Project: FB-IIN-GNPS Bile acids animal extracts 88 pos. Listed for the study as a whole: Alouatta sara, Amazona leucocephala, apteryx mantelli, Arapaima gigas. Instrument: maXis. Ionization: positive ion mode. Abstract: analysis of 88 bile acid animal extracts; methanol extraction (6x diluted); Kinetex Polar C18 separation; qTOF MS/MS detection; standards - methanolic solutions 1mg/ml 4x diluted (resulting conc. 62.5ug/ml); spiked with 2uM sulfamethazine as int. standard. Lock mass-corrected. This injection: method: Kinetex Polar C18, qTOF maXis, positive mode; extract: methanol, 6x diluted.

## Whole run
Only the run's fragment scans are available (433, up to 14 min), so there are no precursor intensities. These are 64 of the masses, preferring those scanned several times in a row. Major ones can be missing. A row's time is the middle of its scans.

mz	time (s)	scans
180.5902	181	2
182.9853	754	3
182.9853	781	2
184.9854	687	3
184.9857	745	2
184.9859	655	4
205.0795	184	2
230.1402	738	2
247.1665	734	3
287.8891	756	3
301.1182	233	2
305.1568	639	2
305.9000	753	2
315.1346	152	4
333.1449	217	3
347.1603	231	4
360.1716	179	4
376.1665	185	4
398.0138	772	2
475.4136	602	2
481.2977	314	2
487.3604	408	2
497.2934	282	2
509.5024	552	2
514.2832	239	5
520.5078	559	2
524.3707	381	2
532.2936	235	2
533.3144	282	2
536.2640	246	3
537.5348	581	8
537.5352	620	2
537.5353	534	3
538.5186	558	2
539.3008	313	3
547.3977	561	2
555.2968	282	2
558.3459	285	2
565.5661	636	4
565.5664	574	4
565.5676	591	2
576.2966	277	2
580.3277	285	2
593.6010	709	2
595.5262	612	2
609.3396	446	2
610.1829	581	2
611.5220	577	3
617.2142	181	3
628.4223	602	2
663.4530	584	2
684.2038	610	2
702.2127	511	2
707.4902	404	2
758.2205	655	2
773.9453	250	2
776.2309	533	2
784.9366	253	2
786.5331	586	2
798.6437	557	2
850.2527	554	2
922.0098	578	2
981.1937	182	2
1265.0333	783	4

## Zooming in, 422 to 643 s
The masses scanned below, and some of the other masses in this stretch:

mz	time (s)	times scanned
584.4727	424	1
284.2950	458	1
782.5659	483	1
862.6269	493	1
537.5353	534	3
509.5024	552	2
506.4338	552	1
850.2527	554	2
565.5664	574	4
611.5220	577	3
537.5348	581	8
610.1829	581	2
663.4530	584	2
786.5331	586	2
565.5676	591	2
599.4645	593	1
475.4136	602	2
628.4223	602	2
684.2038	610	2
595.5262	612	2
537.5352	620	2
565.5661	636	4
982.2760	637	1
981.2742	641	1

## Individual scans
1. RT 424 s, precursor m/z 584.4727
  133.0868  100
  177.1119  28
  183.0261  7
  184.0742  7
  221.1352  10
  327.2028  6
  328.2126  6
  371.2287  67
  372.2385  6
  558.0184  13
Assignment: Best ion formula, uncertain: C30H66NO9+. Class: Organooxygen compounds.
Candidates for C30H62O9 [M+NH4]+, with the chance of each: CCCCCCCCCCCCCCOCCOCCOCCOCCOCCOCCOCCOCCO: 0.47; not listed: 0.53
Peak formulas, by exact mass: 133.0868 C6H13O3+; 177.1119 C8H17O4+; 327.2028 C14H31O8+; 371.2287 C16H35O9+

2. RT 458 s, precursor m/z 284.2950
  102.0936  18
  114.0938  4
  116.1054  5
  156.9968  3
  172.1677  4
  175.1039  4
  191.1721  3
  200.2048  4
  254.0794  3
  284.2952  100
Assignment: Best ion formula, uncertain: C18H38NO+.

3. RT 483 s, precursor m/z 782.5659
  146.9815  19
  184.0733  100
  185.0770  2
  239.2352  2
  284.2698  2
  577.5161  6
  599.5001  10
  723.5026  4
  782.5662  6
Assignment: Best ion formula, uncertain: C42H82NNaO8P+.
Peak formulas, by exact mass: 146.9815 C2H5NaO4P+; 577.5161 C35H70NaO4+; 599.5001 C37H68NaO4+ loss of C5H14NO4P; 782.5662 C42H82NNaO8P+ precursor

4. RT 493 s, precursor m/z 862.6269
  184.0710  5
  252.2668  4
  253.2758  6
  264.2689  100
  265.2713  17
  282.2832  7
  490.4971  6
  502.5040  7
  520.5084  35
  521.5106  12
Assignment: Best ion formula, uncertain: C46H88NO13+. This spectrum alone may not be enough to confirm it.
Peak formulas, by exact mass: 264.2689 C18H34N+; 520.5084 C34H66NO2+

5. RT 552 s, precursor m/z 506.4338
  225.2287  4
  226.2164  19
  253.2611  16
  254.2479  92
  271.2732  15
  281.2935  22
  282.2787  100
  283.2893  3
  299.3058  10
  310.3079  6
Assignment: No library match. Candidate ion formulas, none certain: C35H56NO+, score 0.27; C28H61NO4P+, score 0.13.

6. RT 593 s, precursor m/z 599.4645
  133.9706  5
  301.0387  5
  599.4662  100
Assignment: Best ion formula, uncertain: C36H64NaO5+. This ion alone may not settle the call.

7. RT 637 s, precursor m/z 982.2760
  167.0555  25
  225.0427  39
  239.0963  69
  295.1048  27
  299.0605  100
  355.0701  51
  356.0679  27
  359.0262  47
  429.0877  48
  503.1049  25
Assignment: Likely siloxane background ion.

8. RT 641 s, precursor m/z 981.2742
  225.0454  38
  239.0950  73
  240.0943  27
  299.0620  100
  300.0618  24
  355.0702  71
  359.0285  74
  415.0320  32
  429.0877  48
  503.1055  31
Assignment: Likely siloxane background ion.

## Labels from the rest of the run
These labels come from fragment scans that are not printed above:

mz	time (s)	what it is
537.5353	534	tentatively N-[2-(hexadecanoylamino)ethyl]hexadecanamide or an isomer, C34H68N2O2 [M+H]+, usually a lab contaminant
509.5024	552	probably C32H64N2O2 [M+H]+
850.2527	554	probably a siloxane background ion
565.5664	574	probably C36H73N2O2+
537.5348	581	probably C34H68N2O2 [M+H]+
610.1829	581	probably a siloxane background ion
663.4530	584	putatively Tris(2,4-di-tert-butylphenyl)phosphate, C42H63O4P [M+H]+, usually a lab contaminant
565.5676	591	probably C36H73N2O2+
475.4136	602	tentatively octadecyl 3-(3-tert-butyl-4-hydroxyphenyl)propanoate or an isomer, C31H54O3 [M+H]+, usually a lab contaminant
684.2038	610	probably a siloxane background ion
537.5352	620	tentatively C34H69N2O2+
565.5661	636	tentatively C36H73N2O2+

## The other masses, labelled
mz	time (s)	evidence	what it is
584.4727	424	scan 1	tentatively C30H66NO9+
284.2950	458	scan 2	tentatively C18H38NO+
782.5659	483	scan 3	tentatively C42H82NNaO8P+
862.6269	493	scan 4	tentatively C46H88NO13+
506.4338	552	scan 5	unassigned
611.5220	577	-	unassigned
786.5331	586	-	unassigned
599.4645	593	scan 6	tentatively C36H64NaO5+
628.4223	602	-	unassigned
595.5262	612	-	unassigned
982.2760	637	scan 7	probably a siloxane background ion
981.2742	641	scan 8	probably a siloxane background ion